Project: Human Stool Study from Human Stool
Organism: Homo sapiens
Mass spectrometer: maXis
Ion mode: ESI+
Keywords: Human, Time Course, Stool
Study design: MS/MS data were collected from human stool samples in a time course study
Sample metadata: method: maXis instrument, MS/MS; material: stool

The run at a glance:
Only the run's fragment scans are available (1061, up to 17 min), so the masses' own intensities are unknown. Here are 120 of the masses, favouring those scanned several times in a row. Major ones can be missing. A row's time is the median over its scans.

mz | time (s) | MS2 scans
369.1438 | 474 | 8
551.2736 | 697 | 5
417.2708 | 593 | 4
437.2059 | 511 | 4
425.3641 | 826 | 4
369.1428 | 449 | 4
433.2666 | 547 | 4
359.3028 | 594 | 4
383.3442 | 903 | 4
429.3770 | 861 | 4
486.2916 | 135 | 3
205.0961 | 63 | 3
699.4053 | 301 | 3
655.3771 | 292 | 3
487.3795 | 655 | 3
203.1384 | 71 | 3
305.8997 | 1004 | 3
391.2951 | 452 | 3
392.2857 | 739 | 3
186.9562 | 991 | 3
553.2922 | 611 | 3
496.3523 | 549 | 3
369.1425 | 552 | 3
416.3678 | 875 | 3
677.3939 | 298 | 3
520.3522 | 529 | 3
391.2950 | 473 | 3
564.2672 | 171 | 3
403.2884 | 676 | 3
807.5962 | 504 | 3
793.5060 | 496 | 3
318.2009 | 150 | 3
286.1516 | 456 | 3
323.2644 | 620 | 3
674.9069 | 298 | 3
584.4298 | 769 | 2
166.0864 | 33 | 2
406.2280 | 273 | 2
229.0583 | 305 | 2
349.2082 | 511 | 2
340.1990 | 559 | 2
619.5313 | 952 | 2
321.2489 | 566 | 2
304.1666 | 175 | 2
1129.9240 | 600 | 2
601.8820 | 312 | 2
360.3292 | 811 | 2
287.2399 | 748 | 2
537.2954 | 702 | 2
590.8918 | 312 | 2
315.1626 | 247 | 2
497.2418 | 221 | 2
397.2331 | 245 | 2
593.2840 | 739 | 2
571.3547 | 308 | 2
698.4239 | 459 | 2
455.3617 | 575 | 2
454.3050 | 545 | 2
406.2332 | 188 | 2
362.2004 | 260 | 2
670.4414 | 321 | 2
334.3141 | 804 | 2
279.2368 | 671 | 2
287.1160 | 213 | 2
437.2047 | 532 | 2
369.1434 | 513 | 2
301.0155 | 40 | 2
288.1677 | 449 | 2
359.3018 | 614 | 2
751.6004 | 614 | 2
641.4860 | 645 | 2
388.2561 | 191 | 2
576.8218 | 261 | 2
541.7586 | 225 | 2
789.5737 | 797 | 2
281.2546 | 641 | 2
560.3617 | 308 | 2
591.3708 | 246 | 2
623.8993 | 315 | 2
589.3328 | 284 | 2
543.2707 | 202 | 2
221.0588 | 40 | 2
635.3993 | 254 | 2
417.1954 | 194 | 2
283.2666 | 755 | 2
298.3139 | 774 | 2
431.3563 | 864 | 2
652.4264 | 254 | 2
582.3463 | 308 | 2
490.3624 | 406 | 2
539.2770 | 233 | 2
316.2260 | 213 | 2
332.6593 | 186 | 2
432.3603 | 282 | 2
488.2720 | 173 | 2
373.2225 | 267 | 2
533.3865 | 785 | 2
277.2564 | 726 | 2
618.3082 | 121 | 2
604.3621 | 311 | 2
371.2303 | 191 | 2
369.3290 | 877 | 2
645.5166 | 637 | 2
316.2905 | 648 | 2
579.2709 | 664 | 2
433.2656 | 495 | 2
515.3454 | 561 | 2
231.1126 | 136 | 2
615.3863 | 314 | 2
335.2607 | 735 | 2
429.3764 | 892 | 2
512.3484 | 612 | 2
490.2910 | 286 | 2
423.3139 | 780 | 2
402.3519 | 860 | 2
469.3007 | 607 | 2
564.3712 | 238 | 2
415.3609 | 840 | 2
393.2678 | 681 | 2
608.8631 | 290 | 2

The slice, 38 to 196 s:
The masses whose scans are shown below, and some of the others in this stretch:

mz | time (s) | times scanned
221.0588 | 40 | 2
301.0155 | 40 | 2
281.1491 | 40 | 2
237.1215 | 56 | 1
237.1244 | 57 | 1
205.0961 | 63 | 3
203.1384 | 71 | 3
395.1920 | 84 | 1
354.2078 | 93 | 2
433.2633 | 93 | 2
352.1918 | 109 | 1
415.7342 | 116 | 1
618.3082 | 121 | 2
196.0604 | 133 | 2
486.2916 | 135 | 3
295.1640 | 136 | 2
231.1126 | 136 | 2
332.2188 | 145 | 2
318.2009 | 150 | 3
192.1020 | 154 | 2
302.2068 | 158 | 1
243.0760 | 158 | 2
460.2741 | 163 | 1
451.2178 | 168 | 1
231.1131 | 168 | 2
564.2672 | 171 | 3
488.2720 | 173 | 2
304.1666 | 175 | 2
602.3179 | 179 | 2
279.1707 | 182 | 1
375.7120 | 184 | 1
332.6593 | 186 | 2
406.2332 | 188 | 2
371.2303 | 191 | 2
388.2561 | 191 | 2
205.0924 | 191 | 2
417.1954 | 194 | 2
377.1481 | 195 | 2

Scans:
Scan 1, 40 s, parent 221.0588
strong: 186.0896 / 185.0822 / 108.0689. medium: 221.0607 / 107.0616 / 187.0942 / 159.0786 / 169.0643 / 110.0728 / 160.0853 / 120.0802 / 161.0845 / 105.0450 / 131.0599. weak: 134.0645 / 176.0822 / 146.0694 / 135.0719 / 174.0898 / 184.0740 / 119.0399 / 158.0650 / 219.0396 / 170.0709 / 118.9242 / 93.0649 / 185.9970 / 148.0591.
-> Likely formula C10H9ClN4 ([M+H]+, ion C10H10ClN4+). This scan alone may not settle the call. (p = 0.89).
Ranked candidates for C10H9ClN4 [M+H]+:
4-N-(6-chloropyridazin-3-yl)benzene-1,4-diamine, Nc1ccc(Nc2ccc(Cl)nn2)cc1: 0.26
4-N-(5-chloropyrimidin-2-yl)benzene-1,4-diamine, Nc1ccc(Nc2ncc(Cl)cn2)cc1: 0.04
Nc1ccc(Nc2nccc(Cl)n2)cc1 (in silico): 0.03
other: 0.67
Annotated peaks:
221.0607 precursor
185.0822 C10H9N4+
160.0853 C9H10N3+
146.0694 C8H8N3+
131.0599 C8H7N2+
120.0802 C8H10N+
107.0616 C6H7N2+

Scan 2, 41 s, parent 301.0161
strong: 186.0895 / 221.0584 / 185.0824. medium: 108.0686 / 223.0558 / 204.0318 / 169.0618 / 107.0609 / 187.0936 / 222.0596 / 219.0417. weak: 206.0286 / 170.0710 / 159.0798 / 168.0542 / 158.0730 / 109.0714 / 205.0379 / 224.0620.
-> Candidate ion formulas, none certain: C10H10ClN4O3S+, score 0.15. Neutral losses: SO3 to 221.0584.

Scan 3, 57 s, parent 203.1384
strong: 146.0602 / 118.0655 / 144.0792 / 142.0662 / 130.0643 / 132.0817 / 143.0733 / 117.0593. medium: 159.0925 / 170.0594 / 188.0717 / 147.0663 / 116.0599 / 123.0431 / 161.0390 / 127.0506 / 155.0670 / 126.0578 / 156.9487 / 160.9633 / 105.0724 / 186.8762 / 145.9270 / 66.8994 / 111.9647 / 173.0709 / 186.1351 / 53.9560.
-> Ion formula C9H19N2O3+; adduct and structure open. Some main peaks are unassigned, so the spectrum may be mixed.

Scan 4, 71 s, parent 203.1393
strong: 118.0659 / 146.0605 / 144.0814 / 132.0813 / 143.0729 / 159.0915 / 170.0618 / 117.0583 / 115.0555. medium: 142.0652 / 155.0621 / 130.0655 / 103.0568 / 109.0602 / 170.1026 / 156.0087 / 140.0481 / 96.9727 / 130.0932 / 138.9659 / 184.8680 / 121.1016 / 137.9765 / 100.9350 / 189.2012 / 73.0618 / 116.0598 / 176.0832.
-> [M+H]+ of C9H18N2O3; a weak lead is Ala-Leu, CC(C)CC(NC(=O)C(C)N)C(=O)O or something close to it. Some main peaks are unassigned, so the spectrum may be mixed.

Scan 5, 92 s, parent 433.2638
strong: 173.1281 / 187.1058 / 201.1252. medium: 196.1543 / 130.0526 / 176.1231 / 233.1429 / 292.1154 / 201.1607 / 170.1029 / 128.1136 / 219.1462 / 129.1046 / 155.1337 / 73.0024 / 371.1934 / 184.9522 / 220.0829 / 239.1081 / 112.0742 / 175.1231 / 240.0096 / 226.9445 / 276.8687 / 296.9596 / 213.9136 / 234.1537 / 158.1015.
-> Likely formula C19H36N4O7 ([M+H]+, ion C19H37N4O7+). This scan alone may not settle the call. (p = 0.77).
Annotated peaks:
371.1934 C16H27N4O6+
292.1154 C10H18N3O7+
220.0829 C8H14NO6+
219.1462 C8H19N4O3+
201.1607 C10H21N2O2+
187.1058 C8H15N2O3+
175.1231 C11H15N2+
173.1281 C8H17N2O2+

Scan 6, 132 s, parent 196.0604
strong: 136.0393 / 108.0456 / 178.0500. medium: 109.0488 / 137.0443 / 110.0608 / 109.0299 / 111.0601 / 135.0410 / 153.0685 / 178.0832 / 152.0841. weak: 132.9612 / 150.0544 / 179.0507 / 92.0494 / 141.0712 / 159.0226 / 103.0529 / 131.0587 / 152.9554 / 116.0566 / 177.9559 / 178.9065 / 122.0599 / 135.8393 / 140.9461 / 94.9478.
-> [M+H]+ of C9H9NO4, probably N-Acetyl Mesalazine, CC(=O)Nc1ccc(O)c(C(=O)O)c1. (p = 0.82). Likely class: Benzene and substituted derivatives.
Ranked candidates for C9H9NO4 [M+H]+:
N-Acetyl Mesalazine, CC(=O)Nc1ccc(O)c(C(=O)O)c1: 0.82
other: 0.18
Annotated peaks:
178.0500 C9H8NO3+
150.0544 C8H8NO2+
136.0393 C7H6NO2+
122.0599 C7H8NO+
110.0608 C6H8NO+
109.0299 C6H5O2+
108.0456 C6H6NO+
103.0529 C8H7+
92.0494 C6H6N+

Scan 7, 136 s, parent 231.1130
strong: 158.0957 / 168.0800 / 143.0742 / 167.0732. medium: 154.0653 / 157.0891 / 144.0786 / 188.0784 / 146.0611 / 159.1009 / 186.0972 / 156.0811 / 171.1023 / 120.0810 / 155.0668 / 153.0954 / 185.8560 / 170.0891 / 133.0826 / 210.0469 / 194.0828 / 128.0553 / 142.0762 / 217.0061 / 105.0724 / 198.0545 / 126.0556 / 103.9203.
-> [M+H]+ of C13H14N2O2; best candidate, uncertain: Tetrahydroharman-3-carboxylic acid, CC1NC(C(=O)O)Cc2c1[nH]c1ccccc21. (p = 0.68). Likely class: Harmala alkaloids.
Ranked candidates for C13H14N2O2 [M+H]+:
Tetrahydroharman-3-carboxylic acid, CC1NC(C(=O)O)Cc2c1[nH]c1ccccc21: 0.68
CC1c2c([nH]c3ccccc23)CNC1C(=O)O: 0.04
other: 0.28
Annotated peaks:
168.0800 C12H10N+
158.0957 C11H12N+
156.0811 C11H10N+
154.0653 C11H8N+
146.0611 C9H8NO+
126.0556 C6H8NO2+
120.0810 C8H10N+

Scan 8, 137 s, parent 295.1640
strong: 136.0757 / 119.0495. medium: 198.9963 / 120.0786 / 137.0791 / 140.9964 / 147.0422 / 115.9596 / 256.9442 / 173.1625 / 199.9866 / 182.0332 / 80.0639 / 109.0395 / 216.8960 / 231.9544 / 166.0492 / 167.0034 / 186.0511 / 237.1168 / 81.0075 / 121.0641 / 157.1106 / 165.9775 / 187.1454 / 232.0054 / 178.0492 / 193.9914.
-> Likely formula C15H22N2O4 ([M+H]+, ion C15H23N2O4+). (p = 0.86). Likely class: Carboxylic acids and derivatives.
Annotated peaks:
187.1454 C9H19N2O2+
178.0492 C9H8NO3+
166.0492 C8H8NO3+
136.0757 C8H10NO+
121.0641 C8H9O+
119.0495 C8H7O+
109.0395 C5H5N2O+
81.0075 C3HN2O+

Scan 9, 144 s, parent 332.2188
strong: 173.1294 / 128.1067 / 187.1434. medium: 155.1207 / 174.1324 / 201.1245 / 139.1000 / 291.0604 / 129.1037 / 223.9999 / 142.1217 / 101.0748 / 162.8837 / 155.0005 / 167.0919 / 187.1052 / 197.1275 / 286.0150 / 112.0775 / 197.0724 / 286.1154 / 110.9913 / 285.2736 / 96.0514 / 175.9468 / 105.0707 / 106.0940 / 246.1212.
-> Likely formula C15H29N3O5 ([M+H]+, ion C15H30N3O5+). This scan alone may not settle the call. (p = 0.89).
Annotated peaks:
201.1245 C9H17N2O3+
197.1275 C10H17N2O2+
187.1434 C9H19N2O2+
173.1294 C8H17N2O2+
167.0919 C6H15O5+
142.1217 C8H16NO+
129.1037 C6H13N2O+
128.1067 C7H14NO+
112.0775 C6H10NO+
105.0707 C8H9+

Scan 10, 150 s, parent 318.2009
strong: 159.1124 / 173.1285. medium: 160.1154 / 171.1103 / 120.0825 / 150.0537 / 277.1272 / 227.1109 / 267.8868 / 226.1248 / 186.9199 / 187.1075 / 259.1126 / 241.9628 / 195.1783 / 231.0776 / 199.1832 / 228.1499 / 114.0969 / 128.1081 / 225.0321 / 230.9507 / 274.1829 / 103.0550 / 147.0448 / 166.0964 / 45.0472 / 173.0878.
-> Best ion formula, uncertain: C14H28N3O5+. (p = 0.54).
Annotated peaks:
228.1499 C14H18N3+
187.1075 C8H15N2O3+
173.1285 C8H17N2O2+
166.0964 C8H12N3O+
159.1124 C7H15N2O2+
150.0537 C8H8NO2+
147.0448 C9H7O2+
128.1081 C7H14NO+
120.0825 C8H10N+
103.0550 C8H7+

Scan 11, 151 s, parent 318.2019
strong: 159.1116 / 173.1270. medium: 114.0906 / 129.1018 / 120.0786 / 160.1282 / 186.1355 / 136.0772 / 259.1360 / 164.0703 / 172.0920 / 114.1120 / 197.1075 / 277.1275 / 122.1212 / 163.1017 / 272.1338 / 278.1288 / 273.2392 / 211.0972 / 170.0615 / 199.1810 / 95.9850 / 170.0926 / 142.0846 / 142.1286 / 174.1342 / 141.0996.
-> Likely formula C14H27N3O5 ([M+H]+, ion C14H28N3O5+). This scan alone may not settle the call. (p = 0.72).
Annotated peaks:
211.0972 C11H15O4+
199.1810 C11H23N2O+
173.1270 C8H17N2O2+
170.0926 C7H12N3O2+
170.0615 C11H8NO+
164.0703 C9H10NO2+
159.1116 C7H15N2O2+
142.0846 C7H12NO2+
136.0772 C8H10NO+
129.1018 C6H13N2O+
114.0906 C6H12NO+

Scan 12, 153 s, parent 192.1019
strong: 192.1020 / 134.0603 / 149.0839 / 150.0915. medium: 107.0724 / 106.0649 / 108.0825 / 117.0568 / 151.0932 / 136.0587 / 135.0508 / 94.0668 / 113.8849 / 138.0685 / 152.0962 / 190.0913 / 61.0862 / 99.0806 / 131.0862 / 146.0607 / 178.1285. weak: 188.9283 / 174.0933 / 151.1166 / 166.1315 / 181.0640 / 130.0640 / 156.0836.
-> Ion formula C11H14NO2+; adduct and structure open. (p = 0.96).
Annotated peaks:
192.1020 precursor
174.0933 C11H12NO+
150.0915 C9H12NO+
146.0607 C9H8NO+
134.0603 C8H8NO+
131.0862 C10H11+
130.0640 C9H8N+
108.0825 C7H10N+
106.0649 C7H8N+
99.0806 C6H11O+
94.0668 C6H8N+

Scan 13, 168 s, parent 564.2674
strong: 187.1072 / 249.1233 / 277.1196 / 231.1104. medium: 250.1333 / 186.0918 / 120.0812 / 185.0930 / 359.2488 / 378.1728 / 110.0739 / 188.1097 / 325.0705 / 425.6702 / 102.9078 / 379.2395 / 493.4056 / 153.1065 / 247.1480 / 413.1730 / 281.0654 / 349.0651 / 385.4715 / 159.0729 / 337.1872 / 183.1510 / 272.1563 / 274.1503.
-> Likely formula C26H37N5O9 ([M+H]+, ion C26H38N5O9+). This scan alone may not settle the call. (p = 0.73).
Ranked candidates for C26H37N5O9 [M+H]+:
CC(NC(=O)C1CCCN1C(=O)C(NC(=O)C(Cc1ccccc1)NC(=O)C(N)CCC(=O)O)C(C)O)C(=O)O (in silico): 0.14
other: 0.86
Annotated peaks:
413.1730 C22H25N2O6+
359.2488 C25H31N2+
349.0651 C15H13N2O8+
325.0705 C13H13N2O8+
274.1503 C10H20N5O4+
272.1563 C7H22N5O6+
250.1333 C16H16N3+
249.1233 C13H17N2O3+
247.1480 C19H19+
187.1072 C8H15N2O3+
186.0918 C12H12NO+
185.0930 C8H13N2O3+
183.1510 C10H19N2O+
120.0812 C8H10N+

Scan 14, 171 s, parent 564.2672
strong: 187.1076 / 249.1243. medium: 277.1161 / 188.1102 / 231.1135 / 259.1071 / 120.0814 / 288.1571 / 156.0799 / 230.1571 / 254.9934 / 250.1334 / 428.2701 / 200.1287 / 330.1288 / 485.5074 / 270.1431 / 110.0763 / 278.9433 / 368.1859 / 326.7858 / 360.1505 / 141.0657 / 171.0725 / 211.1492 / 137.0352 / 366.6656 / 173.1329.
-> Likely formula C26H37N5O9 ([M+H]+, ion C26H38N5O9+). This scan alone may not settle the call. (p = 0.75).
Ranked candidates for C26H37N5O9 [M+H]+:
CC(NC(=O)C1CCCN1C(=O)C(NC(=O)C(Cc1ccccc1)NC(=O)C(N)CCC(=O)O)C(C)O)C(=O)O (in silico): 0.14
other: 0.86
Annotated peaks:
428.2701 C23H34N5O3+
360.1505 C13H22N5O7+
259.1071 C14H15N2O3+
250.1334 C16H16N3+
249.1243 C13H17N2O3+
231.1135 C13H15N2O2+
211.1492 C16H19+
200.1287 C10H18NO3+
187.1076 C8H15N2O3+
173.1329 C13H17+
156.0799 C11H10N+
141.0657 C6H9N2O2+
137.0352 C6H5N2O2+
120.0814 C8H10N+

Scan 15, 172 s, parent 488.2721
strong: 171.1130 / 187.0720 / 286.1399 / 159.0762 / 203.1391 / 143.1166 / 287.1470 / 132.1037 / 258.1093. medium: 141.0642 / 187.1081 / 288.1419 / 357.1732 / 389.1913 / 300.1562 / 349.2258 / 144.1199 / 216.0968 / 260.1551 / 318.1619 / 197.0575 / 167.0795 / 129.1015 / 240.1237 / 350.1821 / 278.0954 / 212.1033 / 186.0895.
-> Likely formula C21H37N5O8 ([M+H]+, ion C21H38N5O8+). This scan alone may not settle the call. (p = 0.83).
Annotated peaks:
389.1913 C17H29N2O8+
357.1732 C15H25N4O6+
350.1821 C15H28NO8+
318.1619 C8H24N5O8+
286.1399 C12H20N3O5+
278.0954 C9H16N3O7+
258.1093 C10H16N3O5+
216.0968 C8H14N3O4+
212.1033 C9H14N3O3+
203.1391 C9H19N2O3+
187.1081 C8H15N2O3+
187.0720 C7H11N2O4+
171.1130 C8H15N2O2+
159.0762 C6H11N2O3+
132.1037 C6H14NO2+
129.1015 C6H13N2O+

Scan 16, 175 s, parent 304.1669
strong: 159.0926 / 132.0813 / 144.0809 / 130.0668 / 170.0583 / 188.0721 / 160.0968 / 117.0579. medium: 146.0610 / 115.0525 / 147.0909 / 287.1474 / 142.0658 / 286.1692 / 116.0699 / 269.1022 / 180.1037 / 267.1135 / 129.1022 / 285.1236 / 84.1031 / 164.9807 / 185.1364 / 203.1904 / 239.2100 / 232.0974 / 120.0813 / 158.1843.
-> Best ion formula, uncertain: C16H22N3O3+. (p = 0.59). Likely class: Carboxylic acids and derivatives.
Ranked candidates for C16H21N3O3 [M+H]+:
tryptophylvaline, CC(C)C(NC(=O)C(N)Cc1c[nH]c2ccccc12)C(=O)O: 0.16
2-(2-aminopentanoylamino)-3-(1H-indol-3-yl)propanoic acid, CCCC(N)C(=O)NC(Cc1c[nH]c2ccccc12)C(=O)O: 0.06
Val-trp, CC(C)C(N)C(=O)NC(Cc1c[nH]c2ccccc12)C(=O)O: 0.04
other: 0.74
Annotated peaks:
232.0974 C13H14NO3+
188.0721 C11H10NO2+
180.1037 C10H14NO2+
170.0583 C11H8NO+
159.0926 C10H11N2+
147.0909 C9H11N2+
146.0610 C9H8NO+
144.0809 C10H10N+
142.0658 C10H8N+
132.0813 C9H10N+
130.0668 C9H8N+
129.1022 C6H13N2O+
120.0813 C8H10N+
116.0699 C5H10NO2+
115.0525 C9H7+

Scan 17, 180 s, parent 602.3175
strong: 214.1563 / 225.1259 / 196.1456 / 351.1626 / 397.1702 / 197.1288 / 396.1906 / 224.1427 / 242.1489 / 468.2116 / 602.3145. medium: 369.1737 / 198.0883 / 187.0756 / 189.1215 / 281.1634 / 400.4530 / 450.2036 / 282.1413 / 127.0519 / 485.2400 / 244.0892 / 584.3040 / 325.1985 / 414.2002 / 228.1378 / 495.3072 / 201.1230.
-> Likely formula C25H43N7O10 ([M+H]+, ion C25H44N7O10+). (p = 0.95). Likely class: Carboxylic acids and derivatives.
Annotated peaks:
602.3145 precursor
584.3040 C25H42N7O9+
468.2116 C20H30N5O8+
450.2036 C18H32N3O10+
282.1413 C8H20N5O6+
228.1378 C15H18NO+
224.1427 C16H18N+
214.1563 C10H20N3O2+
201.1230 C9H17N2O3+
198.0883 C8H12N3O3+
197.1288 C10H17N2O2+
196.1456 C10H18N3O+
187.0756 C12H11O2+
127.0519 C5H7N2O2+

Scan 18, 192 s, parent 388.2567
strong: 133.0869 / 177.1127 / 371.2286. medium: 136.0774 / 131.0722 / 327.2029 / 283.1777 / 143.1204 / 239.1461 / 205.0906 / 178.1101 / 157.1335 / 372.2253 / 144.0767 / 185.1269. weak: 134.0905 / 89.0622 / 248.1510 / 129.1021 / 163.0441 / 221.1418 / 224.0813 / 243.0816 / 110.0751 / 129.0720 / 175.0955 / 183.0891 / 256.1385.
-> [M+NH4]+ of C16H34O9, probably Octaethylene glycol, OCCOCCOCCOCCOCCOCCOCCOCCO. (p = 0.86). Likely class: Organooxygen compounds.
Ranked candidates for C16H34O9 [M+NH4]+:
Octaethylene glycol, OCCOCCOCCOCCOCCOCCOCCOCCO: 0.86
other: 0.14
Annotated peaks:
372.2253 C15H34NO9+
371.2286 C16H35O9+
327.2029 C14H31O8+
177.1127 C8H17O4+
133.0869 C6H13O3+

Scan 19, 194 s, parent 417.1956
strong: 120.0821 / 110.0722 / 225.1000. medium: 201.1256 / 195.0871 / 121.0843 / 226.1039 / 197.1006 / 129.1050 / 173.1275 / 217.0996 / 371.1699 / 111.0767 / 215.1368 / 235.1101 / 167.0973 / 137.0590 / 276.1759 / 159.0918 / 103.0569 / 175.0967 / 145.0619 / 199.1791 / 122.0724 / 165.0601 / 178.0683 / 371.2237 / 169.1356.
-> Candidate ion formulas, none certain: C21H29N4O3S+, score 0.12. Small ions: 169.1356 C9H17N2O+.

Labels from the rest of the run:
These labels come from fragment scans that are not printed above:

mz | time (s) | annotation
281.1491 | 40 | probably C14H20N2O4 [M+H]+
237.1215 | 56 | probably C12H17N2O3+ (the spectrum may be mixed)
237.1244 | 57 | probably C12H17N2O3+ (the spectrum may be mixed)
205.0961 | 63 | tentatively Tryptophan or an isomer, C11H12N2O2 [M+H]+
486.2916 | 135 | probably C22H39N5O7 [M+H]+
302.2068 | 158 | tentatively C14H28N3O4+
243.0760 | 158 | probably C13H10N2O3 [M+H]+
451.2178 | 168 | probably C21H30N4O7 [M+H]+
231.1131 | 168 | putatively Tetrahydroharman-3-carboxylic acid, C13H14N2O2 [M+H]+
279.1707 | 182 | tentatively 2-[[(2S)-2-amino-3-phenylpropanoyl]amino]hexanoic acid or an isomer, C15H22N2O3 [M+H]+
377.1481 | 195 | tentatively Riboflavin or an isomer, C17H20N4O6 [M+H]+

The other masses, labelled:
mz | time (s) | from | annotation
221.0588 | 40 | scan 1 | probably C10H9ClN4 [M+H]+
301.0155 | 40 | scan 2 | no label
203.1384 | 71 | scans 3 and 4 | tentatively Ala-Leu or an isomer, C9H18N2O3 [M+H]+ (the spectrum may be mixed)
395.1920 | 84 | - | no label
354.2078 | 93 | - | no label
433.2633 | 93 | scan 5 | probably C19H36N4O7 [M+H]+
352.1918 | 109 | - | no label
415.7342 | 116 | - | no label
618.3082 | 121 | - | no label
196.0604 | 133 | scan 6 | likely N-Acetyl Mesalazine, C9H9NO4 [M+H]+
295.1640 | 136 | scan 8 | probably C15H22N2O4 [M+H]+
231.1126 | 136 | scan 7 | tentatively Tetrahydroharman-3-carboxylic acid, C13H14N2O2 [M+H]+
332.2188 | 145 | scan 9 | probably C15H29N3O5 [M+H]+
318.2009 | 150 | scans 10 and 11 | probably C14H27N3O5 [M+H]+
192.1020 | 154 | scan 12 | C11H14NO2+
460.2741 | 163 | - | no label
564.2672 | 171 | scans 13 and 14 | probably C26H37N5O9 [M+H]+
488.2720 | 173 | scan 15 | probably C21H37N5O8 [M+H]+
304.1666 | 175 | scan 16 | tentatively C16H22N3O3+
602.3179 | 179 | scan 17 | probably C25H43N7O10 [M+H]+
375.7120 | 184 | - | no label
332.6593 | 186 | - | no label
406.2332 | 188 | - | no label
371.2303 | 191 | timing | probably [M+H]+ of the molecule that gives 388.2561 (likely Octaethylene glycol), usually a lab contaminant
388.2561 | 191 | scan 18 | likely Octaethylene glycol, C16H34O9 [M+NH4]+, usually a lab contaminant
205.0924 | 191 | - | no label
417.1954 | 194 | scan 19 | no label

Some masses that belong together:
- At 191 s, 2 masses probably come from one molecule, likely Octaethylene glycol (C16H34O9), usually a lab contaminant: 388.2561 [M+NH4]+ and 371.2303 [M+H]+.